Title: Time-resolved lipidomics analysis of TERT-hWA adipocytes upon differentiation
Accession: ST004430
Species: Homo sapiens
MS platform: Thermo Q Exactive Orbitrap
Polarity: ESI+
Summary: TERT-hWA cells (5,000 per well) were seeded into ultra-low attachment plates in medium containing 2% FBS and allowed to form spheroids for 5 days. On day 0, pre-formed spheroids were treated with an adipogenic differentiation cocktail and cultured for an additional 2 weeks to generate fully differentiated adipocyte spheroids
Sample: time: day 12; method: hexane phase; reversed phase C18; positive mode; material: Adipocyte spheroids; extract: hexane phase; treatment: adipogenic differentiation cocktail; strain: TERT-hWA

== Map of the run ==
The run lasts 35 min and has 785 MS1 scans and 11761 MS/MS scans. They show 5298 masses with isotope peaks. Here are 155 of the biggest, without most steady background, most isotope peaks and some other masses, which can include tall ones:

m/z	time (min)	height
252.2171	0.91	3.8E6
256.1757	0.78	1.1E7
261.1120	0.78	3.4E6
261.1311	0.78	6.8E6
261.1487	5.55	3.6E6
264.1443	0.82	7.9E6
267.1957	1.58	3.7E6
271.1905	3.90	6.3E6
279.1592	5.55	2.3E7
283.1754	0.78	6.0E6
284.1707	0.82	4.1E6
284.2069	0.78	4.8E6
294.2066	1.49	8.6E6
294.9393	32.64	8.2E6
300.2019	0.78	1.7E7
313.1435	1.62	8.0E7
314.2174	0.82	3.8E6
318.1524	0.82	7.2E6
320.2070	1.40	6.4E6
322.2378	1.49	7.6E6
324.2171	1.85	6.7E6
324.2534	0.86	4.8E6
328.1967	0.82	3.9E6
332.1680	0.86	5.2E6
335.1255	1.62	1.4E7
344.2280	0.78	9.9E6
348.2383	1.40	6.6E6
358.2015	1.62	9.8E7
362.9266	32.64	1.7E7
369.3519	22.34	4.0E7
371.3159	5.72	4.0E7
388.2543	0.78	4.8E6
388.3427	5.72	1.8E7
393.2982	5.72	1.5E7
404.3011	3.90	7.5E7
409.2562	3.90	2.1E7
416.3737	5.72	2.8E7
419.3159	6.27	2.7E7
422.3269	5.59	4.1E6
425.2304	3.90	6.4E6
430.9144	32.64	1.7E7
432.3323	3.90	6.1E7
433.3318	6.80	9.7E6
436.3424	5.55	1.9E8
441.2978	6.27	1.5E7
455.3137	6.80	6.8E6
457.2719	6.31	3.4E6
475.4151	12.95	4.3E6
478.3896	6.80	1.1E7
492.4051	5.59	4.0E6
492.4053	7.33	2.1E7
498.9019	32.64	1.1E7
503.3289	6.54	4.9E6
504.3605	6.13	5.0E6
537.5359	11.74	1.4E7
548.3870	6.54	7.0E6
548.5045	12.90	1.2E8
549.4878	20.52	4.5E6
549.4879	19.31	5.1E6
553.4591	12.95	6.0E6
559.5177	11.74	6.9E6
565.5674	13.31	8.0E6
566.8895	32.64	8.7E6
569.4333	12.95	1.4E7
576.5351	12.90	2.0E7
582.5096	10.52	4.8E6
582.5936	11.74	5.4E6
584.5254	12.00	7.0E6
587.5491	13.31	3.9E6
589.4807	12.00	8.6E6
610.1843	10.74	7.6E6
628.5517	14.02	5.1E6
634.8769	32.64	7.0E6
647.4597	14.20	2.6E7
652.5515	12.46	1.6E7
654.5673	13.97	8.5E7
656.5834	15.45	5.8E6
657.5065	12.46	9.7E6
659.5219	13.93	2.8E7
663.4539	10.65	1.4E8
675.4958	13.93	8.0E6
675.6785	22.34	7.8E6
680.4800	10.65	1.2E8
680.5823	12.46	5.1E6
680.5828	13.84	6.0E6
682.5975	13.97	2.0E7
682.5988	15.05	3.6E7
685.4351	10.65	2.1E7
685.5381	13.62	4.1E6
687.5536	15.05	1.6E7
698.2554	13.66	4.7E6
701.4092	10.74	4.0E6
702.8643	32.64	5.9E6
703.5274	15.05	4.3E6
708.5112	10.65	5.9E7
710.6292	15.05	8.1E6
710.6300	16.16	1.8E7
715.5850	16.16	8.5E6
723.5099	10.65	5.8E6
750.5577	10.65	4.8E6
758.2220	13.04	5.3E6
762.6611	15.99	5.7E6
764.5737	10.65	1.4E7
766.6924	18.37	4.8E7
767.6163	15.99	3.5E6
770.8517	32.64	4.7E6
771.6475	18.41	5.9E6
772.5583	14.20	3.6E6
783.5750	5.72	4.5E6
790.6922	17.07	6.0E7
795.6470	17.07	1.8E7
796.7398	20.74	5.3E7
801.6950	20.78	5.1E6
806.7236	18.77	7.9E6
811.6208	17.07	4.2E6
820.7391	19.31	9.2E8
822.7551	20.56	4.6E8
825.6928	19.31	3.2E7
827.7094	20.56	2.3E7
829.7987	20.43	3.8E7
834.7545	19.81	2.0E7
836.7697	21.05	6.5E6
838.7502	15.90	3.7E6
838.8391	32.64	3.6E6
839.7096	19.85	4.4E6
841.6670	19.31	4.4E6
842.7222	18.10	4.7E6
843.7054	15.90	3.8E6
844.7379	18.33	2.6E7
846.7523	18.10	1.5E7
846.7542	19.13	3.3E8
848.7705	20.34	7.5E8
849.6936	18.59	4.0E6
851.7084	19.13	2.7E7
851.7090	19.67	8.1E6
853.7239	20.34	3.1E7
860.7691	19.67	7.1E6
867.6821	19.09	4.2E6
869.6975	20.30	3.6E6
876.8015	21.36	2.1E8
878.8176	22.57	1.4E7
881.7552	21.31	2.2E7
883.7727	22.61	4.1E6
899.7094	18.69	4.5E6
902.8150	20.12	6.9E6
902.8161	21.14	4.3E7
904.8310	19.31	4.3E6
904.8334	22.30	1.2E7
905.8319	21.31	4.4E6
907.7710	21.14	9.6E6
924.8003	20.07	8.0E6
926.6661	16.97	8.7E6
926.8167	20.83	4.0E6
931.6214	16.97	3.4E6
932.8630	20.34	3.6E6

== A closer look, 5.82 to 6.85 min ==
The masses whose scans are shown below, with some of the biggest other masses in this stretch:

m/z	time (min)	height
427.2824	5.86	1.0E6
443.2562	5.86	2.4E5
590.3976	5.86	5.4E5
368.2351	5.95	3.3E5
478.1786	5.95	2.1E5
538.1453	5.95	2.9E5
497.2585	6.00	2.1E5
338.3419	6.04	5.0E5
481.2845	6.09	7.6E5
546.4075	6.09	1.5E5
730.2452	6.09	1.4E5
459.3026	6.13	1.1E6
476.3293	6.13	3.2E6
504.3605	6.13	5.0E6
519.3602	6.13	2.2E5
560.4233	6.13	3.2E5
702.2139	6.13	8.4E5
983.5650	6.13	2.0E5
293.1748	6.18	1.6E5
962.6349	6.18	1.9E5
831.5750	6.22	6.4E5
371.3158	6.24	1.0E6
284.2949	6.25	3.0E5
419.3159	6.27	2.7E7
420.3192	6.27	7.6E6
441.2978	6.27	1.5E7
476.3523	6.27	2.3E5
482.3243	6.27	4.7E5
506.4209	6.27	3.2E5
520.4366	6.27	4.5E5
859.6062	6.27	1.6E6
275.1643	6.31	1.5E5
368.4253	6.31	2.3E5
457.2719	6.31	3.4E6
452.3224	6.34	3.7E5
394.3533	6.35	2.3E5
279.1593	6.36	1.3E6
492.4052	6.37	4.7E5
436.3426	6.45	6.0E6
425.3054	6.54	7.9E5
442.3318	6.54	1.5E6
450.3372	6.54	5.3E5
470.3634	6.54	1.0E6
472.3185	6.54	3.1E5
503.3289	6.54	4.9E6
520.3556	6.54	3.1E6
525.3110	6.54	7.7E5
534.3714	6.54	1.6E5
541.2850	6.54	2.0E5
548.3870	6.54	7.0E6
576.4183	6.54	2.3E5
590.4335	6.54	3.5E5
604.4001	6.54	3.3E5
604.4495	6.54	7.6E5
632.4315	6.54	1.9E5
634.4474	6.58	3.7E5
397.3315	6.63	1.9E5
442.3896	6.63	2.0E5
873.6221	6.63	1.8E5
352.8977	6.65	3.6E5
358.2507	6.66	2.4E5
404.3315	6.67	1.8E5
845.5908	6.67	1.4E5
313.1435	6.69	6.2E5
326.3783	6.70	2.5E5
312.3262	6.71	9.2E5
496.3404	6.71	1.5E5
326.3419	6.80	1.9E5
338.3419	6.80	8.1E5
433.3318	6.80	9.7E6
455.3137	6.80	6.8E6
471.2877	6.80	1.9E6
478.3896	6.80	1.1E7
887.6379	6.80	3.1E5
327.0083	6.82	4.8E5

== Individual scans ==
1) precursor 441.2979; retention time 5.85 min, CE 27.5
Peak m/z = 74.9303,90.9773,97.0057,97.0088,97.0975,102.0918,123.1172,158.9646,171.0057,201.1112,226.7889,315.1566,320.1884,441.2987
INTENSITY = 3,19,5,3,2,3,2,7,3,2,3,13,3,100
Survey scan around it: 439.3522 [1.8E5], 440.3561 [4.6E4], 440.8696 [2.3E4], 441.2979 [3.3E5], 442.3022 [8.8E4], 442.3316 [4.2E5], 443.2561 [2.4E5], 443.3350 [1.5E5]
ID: Ion formula C26H42NaO4+; adduct and structure open.

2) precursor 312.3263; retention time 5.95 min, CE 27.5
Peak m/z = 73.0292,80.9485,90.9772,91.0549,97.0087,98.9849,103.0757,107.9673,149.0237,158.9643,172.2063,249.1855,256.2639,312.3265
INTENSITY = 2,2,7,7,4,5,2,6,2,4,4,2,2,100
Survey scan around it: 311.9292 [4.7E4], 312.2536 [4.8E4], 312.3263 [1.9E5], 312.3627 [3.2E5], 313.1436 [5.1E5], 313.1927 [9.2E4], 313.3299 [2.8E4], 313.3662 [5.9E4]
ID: Ion formula probably C20H42NO+. This scan alone may not settle the call. The spectrum may be mixed.

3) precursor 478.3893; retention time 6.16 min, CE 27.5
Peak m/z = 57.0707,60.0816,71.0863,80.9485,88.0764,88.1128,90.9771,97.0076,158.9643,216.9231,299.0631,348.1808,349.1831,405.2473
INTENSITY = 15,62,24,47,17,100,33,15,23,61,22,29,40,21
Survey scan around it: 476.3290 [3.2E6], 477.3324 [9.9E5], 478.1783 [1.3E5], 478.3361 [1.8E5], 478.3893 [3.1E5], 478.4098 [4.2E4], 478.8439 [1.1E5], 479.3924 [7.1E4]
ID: Ion formula probably C29H52NO4+. This scan alone may not settle the call. Some main peaks are unassigned, so the spectrum may be mixed. The spectrum may be mixed.

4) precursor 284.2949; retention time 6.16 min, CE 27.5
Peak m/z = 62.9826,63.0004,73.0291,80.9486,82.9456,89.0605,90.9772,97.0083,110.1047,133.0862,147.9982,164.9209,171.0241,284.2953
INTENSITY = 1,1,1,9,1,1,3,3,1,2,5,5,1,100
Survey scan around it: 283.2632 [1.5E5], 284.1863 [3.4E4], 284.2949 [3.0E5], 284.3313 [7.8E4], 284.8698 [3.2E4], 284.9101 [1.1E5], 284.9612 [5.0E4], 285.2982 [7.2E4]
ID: Ion formula probably C18H38NO+. This spectrum alone may not be enough to confirm it.

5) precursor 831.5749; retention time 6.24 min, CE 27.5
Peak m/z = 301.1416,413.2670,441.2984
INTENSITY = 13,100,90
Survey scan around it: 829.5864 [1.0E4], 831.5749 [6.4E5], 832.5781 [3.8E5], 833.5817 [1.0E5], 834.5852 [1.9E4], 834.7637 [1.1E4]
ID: Ion formula C50H80NaO8+; adduct and structure open. Class: Benzene and substituted derivatives. Another ion of the same compound would help confirm this.
Peak assignments:
  301.1416 C16H22NaO4+
  413.2670 C24H38NaO4+
  441.2984 C26H42NaO4+

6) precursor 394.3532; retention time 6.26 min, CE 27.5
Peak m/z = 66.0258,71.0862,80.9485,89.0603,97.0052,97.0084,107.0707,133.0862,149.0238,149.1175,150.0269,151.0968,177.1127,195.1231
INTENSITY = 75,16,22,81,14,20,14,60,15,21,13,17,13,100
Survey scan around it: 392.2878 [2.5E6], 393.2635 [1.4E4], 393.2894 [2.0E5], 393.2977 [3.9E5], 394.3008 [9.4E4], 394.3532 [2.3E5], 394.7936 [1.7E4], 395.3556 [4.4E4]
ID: C21H48NO5+; most likely C21H44O5 as [M+NH4]+. No structure assigned. Class: Organooxygen compounds.
Peak assignments:
  71.0862 C5H11+
  107.0707 C4H11O3+
  149.1175 C7H17O3+
  151.0968 C6H15O4+
  195.1231 C8H19O5+
Structure candidates for C21H44O5 [M+NH4]+, most likely first:
  2-[2-[2-(2-tridecoxyethoxy)ethoxy]ethoxy]ethanol, CCCCCCCCCCCCCOCCOCCOCCOCCO, p=0.13
  2-[2-[2-(2-tridecan-7-yloxyethoxy)ethoxy]ethoxy]ethanol, CCCCCCC(CCCCCC)OCCOCCOCCOCCO, p=0.06
  CCCCCCCCCCCC(C)OCCOCCOCCOCCO (in silico), p=0.04
  other, p=0.77

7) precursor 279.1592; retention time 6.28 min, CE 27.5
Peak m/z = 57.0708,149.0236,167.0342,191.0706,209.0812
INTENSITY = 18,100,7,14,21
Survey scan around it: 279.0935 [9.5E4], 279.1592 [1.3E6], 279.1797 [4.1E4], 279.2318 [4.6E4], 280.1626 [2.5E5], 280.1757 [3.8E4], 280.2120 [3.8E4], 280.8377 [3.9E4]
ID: C16H23O4+; most likely C16H22O4 as [M+H]+. No structure assigned. Class: Benzene and substituted derivatives.
Peak assignments:
  57.0708 C4H9+
  149.0236 C8H5O3+
  167.0342 C8H7O4+
  191.0706 C11H11O3+ (loss of C5H12O)
  209.0812 C11H13O4+ (loss of C5H10)
Structure candidates for C16H22O4 [M+H]+, most likely first:
  2-O-pentan-2-yl 1-O-propyl benzene-1,2-dicarboxylate, CCCOC(=O)c1ccccc1C(=O)OC(C)CCC, p=0.06
  Dibutyl phthalate, CCCCOC(=O)c1ccccc1C(=O)OCCCC, p=0.04
  Diisobutyl phthalate, CC(C)COC(=O)c1ccccc1C(=O)OCC(C)C, p=0.03
  other, p=0.87

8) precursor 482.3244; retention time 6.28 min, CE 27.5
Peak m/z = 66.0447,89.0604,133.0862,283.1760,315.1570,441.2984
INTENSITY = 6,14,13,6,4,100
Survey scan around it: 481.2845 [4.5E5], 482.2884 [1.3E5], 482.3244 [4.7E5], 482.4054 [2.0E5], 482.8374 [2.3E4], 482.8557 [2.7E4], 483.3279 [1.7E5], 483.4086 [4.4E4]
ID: Ion formula C28H45NNaO4+; adduct and structure open. Another ion of the same compound would help confirm this.
Peak assignments:
  315.1570 C17H24NaO4+
  441.2984 C26H42NaO4+ (loss of C2H3N)

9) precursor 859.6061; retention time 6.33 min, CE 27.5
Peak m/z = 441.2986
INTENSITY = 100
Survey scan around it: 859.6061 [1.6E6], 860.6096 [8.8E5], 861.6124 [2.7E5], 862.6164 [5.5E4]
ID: This mass peaks at the same time as that of scan 1, and together they fit one molecule, C26H42O4, as [M+Na]+ there and [2M+Na]+ here. So this ion is probably C52H84NaO8+.
Peak assignments:
  441.2986 C26H42NaO4+

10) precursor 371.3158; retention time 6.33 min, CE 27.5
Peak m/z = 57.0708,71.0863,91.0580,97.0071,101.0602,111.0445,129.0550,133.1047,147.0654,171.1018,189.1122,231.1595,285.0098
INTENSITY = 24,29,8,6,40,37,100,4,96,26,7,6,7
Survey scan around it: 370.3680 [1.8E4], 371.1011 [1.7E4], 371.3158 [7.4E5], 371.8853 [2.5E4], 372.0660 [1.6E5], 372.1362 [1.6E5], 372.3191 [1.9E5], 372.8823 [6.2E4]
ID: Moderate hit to Di(2-ethylhexyl) adipate, CCCCC(CC)COC(=O)CCCCC(=O)OCC(CC)CCCC; C22H42O4 as [M+H]+. The formula is firmer than the structure. Compound class: Lipids and lipid-like molecules > Fatty Acyls.
Peak assignments:
  57.0708 C4H9+
  71.0863 C5H11+
  101.0602 C5H9O2+
  111.0445 C6H7O2+
  129.0550 C6H9O3+
  147.0654 C6H11O4+

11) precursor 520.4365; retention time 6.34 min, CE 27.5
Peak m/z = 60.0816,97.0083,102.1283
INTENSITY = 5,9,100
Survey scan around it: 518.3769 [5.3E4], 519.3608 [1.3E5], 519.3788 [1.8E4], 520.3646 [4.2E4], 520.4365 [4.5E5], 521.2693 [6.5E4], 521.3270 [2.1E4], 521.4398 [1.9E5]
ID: Ion formula probably C32H58NO4+.

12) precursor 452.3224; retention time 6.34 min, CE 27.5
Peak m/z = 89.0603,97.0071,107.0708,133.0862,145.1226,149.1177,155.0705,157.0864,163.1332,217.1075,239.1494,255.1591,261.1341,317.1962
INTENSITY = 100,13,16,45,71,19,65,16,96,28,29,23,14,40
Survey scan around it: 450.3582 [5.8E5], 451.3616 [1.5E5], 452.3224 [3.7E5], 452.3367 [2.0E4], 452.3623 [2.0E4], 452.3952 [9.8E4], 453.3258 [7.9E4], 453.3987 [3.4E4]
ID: [M+NH4]+ of C22H42O8, probably Bis[2-(2-butoxyethoxy)ethyl] hexandioate, CCCCOCCOCCOC(=O)CCCCC(=O)OCCOCCOCCCC.
Peak assignments:
  89.0603 C4H9O2+
  107.0708 C4H11O3+
  133.0862 C6H13O3+
  145.1226 C8H17O2+ (*CCOCCOCCCC)
  149.1177 C7H17O3+
  155.0705 C8H11O3+
  157.0864 C8H13O3+
  163.1332 C8H19O3+ (*OCCOCCOCCCC)
  217.1075 C10H17O5+
  239.1494 C10H23O6+
Structure candidates for C22H42O8 [M+NH4]+, most likely first:
  Bis[2-(2-butoxyethoxy)ethyl] hexandioate, CCCCOCCOCCOC(=O)CCCCC(=O)OCCOCCOCCCC, p=0.72
  other, p=0.28

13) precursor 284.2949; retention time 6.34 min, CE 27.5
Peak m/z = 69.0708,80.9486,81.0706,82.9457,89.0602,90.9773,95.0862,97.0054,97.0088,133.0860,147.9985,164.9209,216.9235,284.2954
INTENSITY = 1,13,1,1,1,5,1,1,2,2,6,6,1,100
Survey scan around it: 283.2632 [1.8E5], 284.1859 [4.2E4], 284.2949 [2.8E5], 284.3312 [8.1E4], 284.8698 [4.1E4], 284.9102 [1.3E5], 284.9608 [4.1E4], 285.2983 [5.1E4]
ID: Ion formula probably C18H38NO+. This spectrum alone may not be enough to confirm it.

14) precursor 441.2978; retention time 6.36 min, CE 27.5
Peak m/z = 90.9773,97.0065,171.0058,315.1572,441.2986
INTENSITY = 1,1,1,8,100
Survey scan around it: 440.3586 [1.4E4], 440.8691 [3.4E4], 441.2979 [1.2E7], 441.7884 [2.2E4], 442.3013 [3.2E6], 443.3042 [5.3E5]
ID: Ion formula C26H42NaO4+; adduct and structure open. Class: Benzene and substituted derivatives.
Peak assignments:
  315.1572 C17H24NaO4+
  441.2986 C26H42NaO4+ precursor

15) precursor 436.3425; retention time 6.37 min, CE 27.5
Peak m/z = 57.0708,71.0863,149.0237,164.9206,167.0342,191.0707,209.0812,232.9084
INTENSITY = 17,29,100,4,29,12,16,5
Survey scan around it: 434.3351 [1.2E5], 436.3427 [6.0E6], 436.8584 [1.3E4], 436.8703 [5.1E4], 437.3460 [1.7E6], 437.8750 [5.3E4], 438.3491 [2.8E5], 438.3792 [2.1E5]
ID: C26H46NO4+; most likely C26H42O4 as [M+NH4]+. No structure assigned. Class: Benzene and substituted derivatives.
Peak assignments:
  57.0708 C4H9+
  71.0863 C5H11+
  149.0237 C8H5O3+
  167.0342 C8H7O4+
  191.0707 C11H11O3+
  209.0812 C11H13O4+
Structure candidates for C26H42O4 [M+NH4]+, most likely first:
  Dinonyl phthalate, CCCCCCCCCOC(=O)c1ccccc1C(=O)OCCCCCCCCC, p=0.11
  Octyl decyl phthalate, CCCCCCCCCCOC(=O)c1ccccc1C(=O)OCCCCCCCC, p=0.05
  1-O-heptyl 2-O-undecyl benzene-1,2-dicarboxylate, CCCCCCCCCCCOC(=O)c1ccccc1C(=O)OCCCCCCC, p=0.04
  bis(2-ethylheptyl) benzene-1,2-dicarboxylate, CCCCCC(CC)COC(=O)c1ccccc1C(=O)OCC(CC)CCCCC, p=0.03
  other, p=0.77

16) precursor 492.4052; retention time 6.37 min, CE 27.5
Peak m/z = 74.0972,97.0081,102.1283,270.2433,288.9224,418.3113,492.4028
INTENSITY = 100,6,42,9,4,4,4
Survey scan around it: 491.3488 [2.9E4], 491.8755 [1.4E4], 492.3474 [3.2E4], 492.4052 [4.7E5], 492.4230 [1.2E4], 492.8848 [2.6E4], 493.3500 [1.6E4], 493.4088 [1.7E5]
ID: Ion formula probably C30H54NO4+.
Peak assignments:
  270.2433 C16H32NO2+
  492.4028 C30H54NO4+ precursor

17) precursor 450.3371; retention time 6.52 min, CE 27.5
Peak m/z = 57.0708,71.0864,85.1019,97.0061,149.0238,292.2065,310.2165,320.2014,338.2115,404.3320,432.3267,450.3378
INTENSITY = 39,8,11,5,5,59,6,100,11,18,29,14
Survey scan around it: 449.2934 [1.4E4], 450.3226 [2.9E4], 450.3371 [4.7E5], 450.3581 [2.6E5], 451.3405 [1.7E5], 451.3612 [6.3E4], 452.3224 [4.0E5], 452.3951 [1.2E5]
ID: Ion C30H44NO2+; neutral C30H43NO2, RDBE 10; structure open.
Peak assignments:
  57.0708 C4H9+
  71.0864 C5H11+
  85.1019 C6H13+
  292.2065 C21H26N+
  310.2165 C21H28NO+
  320.2014 C22H26NO+
  338.2115 C22H28NO2+
  404.3320 C29H42N+ (loss of CH2O2)
  432.3267 C30H42NO+ (loss of H2O)
  450.3378 C30H44NO2+ precursor

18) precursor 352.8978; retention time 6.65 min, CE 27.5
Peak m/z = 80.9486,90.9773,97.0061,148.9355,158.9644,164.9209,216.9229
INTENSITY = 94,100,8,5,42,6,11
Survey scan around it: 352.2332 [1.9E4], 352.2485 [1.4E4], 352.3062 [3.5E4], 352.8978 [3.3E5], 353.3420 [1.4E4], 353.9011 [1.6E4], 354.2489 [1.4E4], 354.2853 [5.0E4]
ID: Likely inorganic or metal-containing ion.

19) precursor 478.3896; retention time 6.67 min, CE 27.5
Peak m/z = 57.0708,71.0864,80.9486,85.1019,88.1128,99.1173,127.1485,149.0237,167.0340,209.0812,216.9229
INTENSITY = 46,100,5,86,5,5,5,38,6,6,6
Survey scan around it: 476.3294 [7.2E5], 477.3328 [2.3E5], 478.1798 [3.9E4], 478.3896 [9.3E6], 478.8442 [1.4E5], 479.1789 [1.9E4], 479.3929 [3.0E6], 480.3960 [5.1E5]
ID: Ion formula C29H52NO4+; adduct and structure open. Class: Benzene and substituted derivatives.
Peak assignments:
  57.0708 C4H9+
  71.0864 C5H11+
  85.1019 C6H13+
  99.1173 C7H15+
  127.1485 C9H19+
  149.0237 C8H5O3+
  167.0340 C8H7O4+
  209.0812 C11H13O4+

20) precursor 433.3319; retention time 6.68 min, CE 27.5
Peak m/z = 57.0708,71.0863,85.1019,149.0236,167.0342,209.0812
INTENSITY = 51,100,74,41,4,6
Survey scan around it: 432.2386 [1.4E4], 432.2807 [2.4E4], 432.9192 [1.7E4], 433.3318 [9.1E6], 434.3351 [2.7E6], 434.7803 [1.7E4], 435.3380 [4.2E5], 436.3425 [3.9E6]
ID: C27H45O4+; most likely C27H44O4 as [M+H]+. No structure assigned. Class: Benzene and substituted derivatives.
Peak assignments:
  57.0708 C4H9+
  71.0863 C5H11+
  85.1019 C6H13+
  149.0236 C8H5O3+
  167.0342 C8H7O4+
  209.0812 C11H13O4+
Structure candidates for C27H44O4 [M+H]+, most likely first:
  CC(C)CCCCCCCOC(=O)c1ccccc1C(=O)OCCCCCCC(C)C, p=0.14
  2-O-decyl 1-O-nonyl benzene-1,2-dicarboxylate, CCCCCCCCCCOC(=O)c1ccccc1C(=O)OCCCCCCCCC, p=0.09
  other, p=0.77

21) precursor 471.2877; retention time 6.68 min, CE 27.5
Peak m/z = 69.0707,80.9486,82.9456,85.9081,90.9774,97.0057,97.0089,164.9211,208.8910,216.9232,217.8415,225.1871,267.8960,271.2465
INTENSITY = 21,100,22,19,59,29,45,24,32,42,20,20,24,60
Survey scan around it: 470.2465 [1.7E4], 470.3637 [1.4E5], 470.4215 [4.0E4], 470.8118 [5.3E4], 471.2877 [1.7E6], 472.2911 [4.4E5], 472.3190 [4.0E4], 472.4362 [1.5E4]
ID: Comes out with scan 20, and together they fit one molecule, C27H44O4, as [M+H]+ there and [M+K]+ here. So this ion is probably C27H44KO4+.

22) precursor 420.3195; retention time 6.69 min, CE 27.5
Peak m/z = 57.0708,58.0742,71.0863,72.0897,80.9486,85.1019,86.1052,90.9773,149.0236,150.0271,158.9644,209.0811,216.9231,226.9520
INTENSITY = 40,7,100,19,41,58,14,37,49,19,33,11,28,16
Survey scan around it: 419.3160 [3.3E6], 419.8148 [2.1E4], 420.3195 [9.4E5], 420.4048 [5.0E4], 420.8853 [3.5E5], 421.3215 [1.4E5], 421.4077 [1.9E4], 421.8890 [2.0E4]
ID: [M+H]+ of C26H42O4; a weak lead is Diisononyl phthalate, CC(C)CCCCCCOC(=O)c1ccccc1C(=O)OCCCCCCC(C)C or something close to it. Class: Benzene and substituted derivatives. The selected precursor is its M+1 isotope peak.

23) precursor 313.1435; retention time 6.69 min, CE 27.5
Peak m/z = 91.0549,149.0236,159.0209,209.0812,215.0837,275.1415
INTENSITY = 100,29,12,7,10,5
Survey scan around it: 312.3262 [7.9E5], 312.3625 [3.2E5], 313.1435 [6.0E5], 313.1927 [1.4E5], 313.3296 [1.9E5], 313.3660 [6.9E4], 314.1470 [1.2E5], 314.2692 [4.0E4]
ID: Likely Benzyl butyl phthalate, CCCCOC(=O)c1ccccc1C(=O)OCc1ccccc1 or a close isomer (C19H20O4, [M+H]+). Class: Benzene and substituted derivatives.
Peak assignments:
  91.0549 C7H7+
  149.0236 C8H5O3+
  209.0812 C11H13O4+

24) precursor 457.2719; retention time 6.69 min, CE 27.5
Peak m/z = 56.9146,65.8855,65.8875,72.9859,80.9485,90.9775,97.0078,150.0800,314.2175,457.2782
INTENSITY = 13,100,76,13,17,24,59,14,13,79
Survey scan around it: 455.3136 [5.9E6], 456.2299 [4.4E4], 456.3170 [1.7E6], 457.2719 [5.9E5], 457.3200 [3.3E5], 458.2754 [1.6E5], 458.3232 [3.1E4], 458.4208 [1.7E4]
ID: This mass peaks at the same time as that of scan 1, and together they fit one molecule, C26H42O4, as [M+Na]+ there and [M+K]+ here. The ion is then C26H42KO4+.

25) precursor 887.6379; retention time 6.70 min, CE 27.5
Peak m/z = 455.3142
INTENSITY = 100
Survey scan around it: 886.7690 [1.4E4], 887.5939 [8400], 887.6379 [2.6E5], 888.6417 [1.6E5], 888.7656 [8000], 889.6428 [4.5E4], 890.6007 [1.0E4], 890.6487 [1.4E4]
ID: Comes out with scan 20, and together they fit one molecule, C27H44O4, as [M+H]+ there and [2M+Na]+ here. [2M+Na]+ of C27H44O4; a weak lead is 1-O-decyl 2-O-(7-methyloctyl) benzene-1,2-dicarboxylate, CCCCCCCCCCOC(=O)c1ccccc1C(=O)OCCCCCCC(C)C or something close to it. Class: Benzene and substituted derivatives. Another ion of the same compound would help confirm this.
Peak assignments:
  455.3142 C27H44NaO4+

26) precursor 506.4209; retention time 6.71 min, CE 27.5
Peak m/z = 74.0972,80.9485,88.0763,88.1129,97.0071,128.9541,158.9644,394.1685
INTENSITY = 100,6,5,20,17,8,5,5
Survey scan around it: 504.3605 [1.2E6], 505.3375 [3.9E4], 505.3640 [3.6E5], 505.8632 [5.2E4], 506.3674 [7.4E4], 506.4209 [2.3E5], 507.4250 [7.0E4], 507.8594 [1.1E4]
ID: Low-mass fragments fit 88.1129 C5H14N+, 88.0763 C4H10NO+, 74.0972 C4H12N+. Formula candidates: C31H56NO4+, score 0.43.

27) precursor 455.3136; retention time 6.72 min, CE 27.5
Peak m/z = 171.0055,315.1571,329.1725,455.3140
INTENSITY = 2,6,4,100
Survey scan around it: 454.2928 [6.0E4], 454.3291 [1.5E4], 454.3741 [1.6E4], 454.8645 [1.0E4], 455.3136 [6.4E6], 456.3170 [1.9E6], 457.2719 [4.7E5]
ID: Elutes with scan 25, and the two masses fit one molecule, C27H44O4, as [2M+Na]+ there and [M+Na]+ here. The ion is then C27H44NaO4+.
Peak assignments:
  315.1571 C17H24NaO4+
  329.1725 C18H26NaO4+
  455.3140 C27H44NaO4+ precursor
Structure candidates for C27H44O4 [M+Na]+, most likely first:
  2-O-decyl 1-O-nonyl benzene-1,2-dicarboxylate, CCCCCCCCCCOC(=O)c1ccccc1C(=O)OCCCCCCCCC, p=0.29
  CC(C)CCCCCCCOC(=O)c1ccccc1C(=O)OCCCCCCC(C)C, p=0.09
  2-O-(8-methylnonyl) 1-O-nonyl benzene-1,2-dicarboxylate, CCCCCCCCCOC(=O)c1ccccc1C(=O)OCCCCCCCC(C)C, p=0.08
  1-O-decyl 2-O-(7-methyloctyl) benzene-1,2-dicarboxylate, CCCCCCCCCCOC(=O)c1ccccc1C(=O)OCCCCCCC(C)C, p=0.05
  other, p=0.49

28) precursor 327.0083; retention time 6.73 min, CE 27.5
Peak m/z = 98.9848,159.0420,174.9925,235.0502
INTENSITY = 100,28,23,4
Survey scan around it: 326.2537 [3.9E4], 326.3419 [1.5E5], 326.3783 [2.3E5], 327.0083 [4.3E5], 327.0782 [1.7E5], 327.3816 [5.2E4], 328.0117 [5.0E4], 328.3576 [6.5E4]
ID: Ion formula probably C9H19Cl3O4P+.

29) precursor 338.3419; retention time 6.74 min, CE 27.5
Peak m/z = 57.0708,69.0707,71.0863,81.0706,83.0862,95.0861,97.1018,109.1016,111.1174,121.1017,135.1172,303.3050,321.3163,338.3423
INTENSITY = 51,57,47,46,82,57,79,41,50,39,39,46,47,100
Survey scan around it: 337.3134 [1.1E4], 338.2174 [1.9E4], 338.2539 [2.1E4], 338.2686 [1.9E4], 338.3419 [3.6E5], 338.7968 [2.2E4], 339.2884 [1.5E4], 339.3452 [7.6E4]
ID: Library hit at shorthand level: FA 22:1 amide | C22H43NO | [M+H]+. Class: fatty acid amide.
Peak assignments:
  57.0708 C4H9+
  69.0707 C5H9+
  71.0863 C5H11+
  81.0706 C6H9+
  83.0862 C6H11+
  95.0861 C7H11+
  97.1018 C7H13+
  109.1016 C8H13+
  111.1174 C8H15+
  121.1017 C9H13+
  135.1172 C10H15+
  303.3050 C22H39+ (loss of H2O + NH3)
  321.3163 C22H41O+ (loss of NH3)
  338.3423 C22H44NO+ precursor

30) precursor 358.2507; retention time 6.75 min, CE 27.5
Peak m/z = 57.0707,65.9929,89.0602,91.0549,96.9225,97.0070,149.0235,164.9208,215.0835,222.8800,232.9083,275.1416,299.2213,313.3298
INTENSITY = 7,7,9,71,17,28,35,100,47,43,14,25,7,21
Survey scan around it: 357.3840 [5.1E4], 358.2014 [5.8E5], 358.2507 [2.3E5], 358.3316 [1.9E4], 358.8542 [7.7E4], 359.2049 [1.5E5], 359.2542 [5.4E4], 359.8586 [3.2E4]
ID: Low-mass fragments fit 91.0549 C7H7+, 89.0602 C4H9O2+, 57.0707 C4H9+. Possible markers: 91.0549 (benzyl or tropylium). The spectrum may be mixed.

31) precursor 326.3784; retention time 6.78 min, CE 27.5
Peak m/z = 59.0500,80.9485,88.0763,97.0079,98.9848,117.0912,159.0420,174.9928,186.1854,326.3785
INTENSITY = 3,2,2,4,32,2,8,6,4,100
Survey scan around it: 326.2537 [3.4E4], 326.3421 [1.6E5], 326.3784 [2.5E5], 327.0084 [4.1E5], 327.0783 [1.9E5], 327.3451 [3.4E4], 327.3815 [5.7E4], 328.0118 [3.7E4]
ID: Ion formula probably C22H48N+. This spectrum alone may not be enough to confirm it. The spectrum may be mixed.

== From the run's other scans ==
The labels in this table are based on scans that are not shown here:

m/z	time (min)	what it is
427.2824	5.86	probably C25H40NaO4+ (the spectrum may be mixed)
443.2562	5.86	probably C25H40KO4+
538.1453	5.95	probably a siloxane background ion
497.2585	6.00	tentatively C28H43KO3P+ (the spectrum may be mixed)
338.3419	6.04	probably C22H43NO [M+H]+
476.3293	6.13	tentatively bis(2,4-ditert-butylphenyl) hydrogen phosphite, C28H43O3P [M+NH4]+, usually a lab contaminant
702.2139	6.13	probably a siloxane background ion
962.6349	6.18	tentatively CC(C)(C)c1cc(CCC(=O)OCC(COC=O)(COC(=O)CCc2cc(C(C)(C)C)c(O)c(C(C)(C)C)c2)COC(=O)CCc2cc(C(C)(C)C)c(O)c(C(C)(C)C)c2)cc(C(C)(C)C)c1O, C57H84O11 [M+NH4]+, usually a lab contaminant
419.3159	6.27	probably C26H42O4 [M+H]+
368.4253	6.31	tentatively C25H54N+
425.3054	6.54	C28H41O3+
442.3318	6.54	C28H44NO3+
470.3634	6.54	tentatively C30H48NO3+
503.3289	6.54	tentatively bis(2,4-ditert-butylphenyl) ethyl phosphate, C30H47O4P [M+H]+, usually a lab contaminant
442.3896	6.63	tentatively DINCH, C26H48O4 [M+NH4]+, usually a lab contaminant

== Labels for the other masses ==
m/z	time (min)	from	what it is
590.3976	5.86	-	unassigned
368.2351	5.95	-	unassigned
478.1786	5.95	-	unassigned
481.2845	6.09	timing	probably [M+Na]+ of the molecule that gives 476.3293 (C28H43O3P), usually a lab contaminant
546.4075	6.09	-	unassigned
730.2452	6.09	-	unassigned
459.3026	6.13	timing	probably [M+H]+ of the molecule that gives 476.3293 (C28H43O3P), usually a lab contaminant
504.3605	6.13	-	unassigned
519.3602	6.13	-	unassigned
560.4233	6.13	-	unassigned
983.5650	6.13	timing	probably [M+K]+ of the molecule that gives 962.6349 (C57H84O11), usually a lab contaminant
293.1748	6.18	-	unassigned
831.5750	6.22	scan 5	probably C50H80NaO8+
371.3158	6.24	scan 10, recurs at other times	tentatively Di(2-ethylhexyl) adipate or an isomer, C22H42O4 [M+H]+, usually a lab contaminant (perhaps background, or a peak's tail)
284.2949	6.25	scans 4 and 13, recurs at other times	tentatively C18H38NO+ (perhaps background, or a peak's tail)
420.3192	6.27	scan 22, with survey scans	probably an isotope peak of 419.3159
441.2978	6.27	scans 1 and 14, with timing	probably [M+Na]+ of the molecule that gives 419.3159 (C26H42O4)
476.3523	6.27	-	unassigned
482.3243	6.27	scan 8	probably C28H45NNaO4+
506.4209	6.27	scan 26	unassigned
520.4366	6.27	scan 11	tentatively C32H58NO4+
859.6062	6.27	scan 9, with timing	probably [2M+Na]+ of the molecule that gives 419.3159 (C26H42O4)
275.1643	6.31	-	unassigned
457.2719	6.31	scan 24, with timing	probably [M+K]+ of the molecule that gives 419.3159 (C26H42O4)
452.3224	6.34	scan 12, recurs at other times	likely Bis[2-(2-butoxyethoxy)ethyl] hexandioate, C22H42O8 [M+NH4]+, usually a lab contaminant (perhaps background, or a peak's tail)
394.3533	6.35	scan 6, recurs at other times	probably C21H44O5 [M+NH4]+ (perhaps background, or a peak's tail)
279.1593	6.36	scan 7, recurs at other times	probably C16H22O4 [M+H]+ (perhaps background, or a peak's tail)
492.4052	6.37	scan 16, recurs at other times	tentatively C30H54NO4+ (perhaps background, or a peak's tail)
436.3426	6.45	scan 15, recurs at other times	probably C26H42O4 [M+NH4]+ (perhaps background, or a peak's tail)
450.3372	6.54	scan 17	C30H44NO2+
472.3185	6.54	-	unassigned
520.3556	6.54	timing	probably [M+NH4]+ of the molecule that gives 503.3289 (tentatively bis(2,4-ditert-butylphenyl) ethyl phosphate), usually a lab contaminant
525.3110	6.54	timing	probably [M+Na]+ of the molecule that gives 503.3289 (tentatively bis(2,4-ditert-butylphenyl) ethyl phosphate), usually a lab contaminant
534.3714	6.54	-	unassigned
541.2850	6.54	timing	probably [M+K]+ of the molecule that gives 503.3289 (tentatively bis(2,4-ditert-butylphenyl) ethyl phosphate), usually a lab contaminant
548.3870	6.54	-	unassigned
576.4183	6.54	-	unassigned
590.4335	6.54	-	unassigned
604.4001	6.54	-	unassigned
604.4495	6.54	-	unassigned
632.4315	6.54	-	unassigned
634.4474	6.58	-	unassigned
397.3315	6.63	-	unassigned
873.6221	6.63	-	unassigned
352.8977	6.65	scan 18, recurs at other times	probably an inorganic or metal-containing ion (perhaps background, or a peak's tail)
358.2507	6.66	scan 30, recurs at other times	unassigned (perhaps background, or a peak's tail)
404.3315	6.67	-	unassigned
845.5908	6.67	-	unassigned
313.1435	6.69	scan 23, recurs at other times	likely Benzyl butyl phthalate or an isomer, C19H20O4 [M+H]+, usually a lab contaminant (perhaps background, or a peak's tail)
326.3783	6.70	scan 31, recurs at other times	tentatively C22H48N+ (the spectrum may be mixed) (perhaps background, or a peak's tail)
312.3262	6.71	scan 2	tentatively C20H42NO+ (the spectrum may be mixed)
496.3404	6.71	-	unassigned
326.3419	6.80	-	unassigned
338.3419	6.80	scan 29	putatively FA 22:1 amide, C22H43NO [M+H]+, usually a lab contaminant
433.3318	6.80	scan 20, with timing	probably [M+H]+ of the molecule that gives 887.6379 (C27H44O4), usually a lab contaminant
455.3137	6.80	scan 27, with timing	probably [M+Na]+ of the molecule that gives 887.6379 (C27H44O4), usually a lab contaminant
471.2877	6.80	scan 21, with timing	probably [M+K]+ of the molecule that gives 887.6379 (C27H44O4), usually a lab contaminant
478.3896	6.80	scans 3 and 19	tentatively C29H52NO4+ (the spectrum may be mixed)
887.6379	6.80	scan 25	tentatively 1-O-decyl 2-O-(7-methyloctyl) benzene-1,2-dicarboxylate or an isomer, C27H44O4 [2M+Na]+, usually a lab contaminant
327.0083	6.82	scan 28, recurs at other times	tentatively C9H19Cl3O4P+ (perhaps background, or a peak's tail)

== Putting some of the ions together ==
- At 6.13 min, 3 masses probably come from one molecule, tentatively bis(2,4-ditert-butylphenyl) hydrogen phosphite (C28H43O3P), usually a lab contaminant: 476.3293 [M+NH4]+, 459.3026 [M+H]+ and 481.2845 [M+Na]+.
- At 6.18 min, 2 masses probably come from one molecule, tentatively CC(C)(C)c1cc(CCC(=O)OCC(COC=O)(COC(=O)CCc2cc(C(C)(C)C)c(O)c(C(C)(C)C)c2)COC(=O)CCc2cc(C(C)(C)C)c(O)c(C(C)(C)C)c2)cc(C(C)(C)C)c1O (C57H84O11), usually a lab contaminant: 962.6349 [M+NH4]+ and 983.5650 [M+K]+.
- At 6.27 min, 4 masses probably come from one molecule, C26H42O4: 419.3159 [M+H]+, 441.2978 [M+Na]+, 457.2719 [M+K]+ and 859.6062 [2M+Na]+.
- At 6.54 min, 4 masses probably come from one molecule, tentatively bis(2,4-ditert-butylphenyl) ethyl phosphate (C30H47O4P), usually a lab contaminant: 503.3289 [M+H]+, 525.3110 [M+Na]+, 520.3556 [M+NH4]+ and 541.2850 [M+K]+.
- At 6.80 min, 4 masses probably come from one molecule, tentatively 1-O-decyl 2-O-(7-methyloctyl) benzene-1,2-dicarboxylate or an isomer (C27H44O4), usually a lab contaminant: 887.6379 [2M+Na]+, 433.3318 [M+H]+, 455.3137 [M+Na]+ and 471.2877 [M+K]+.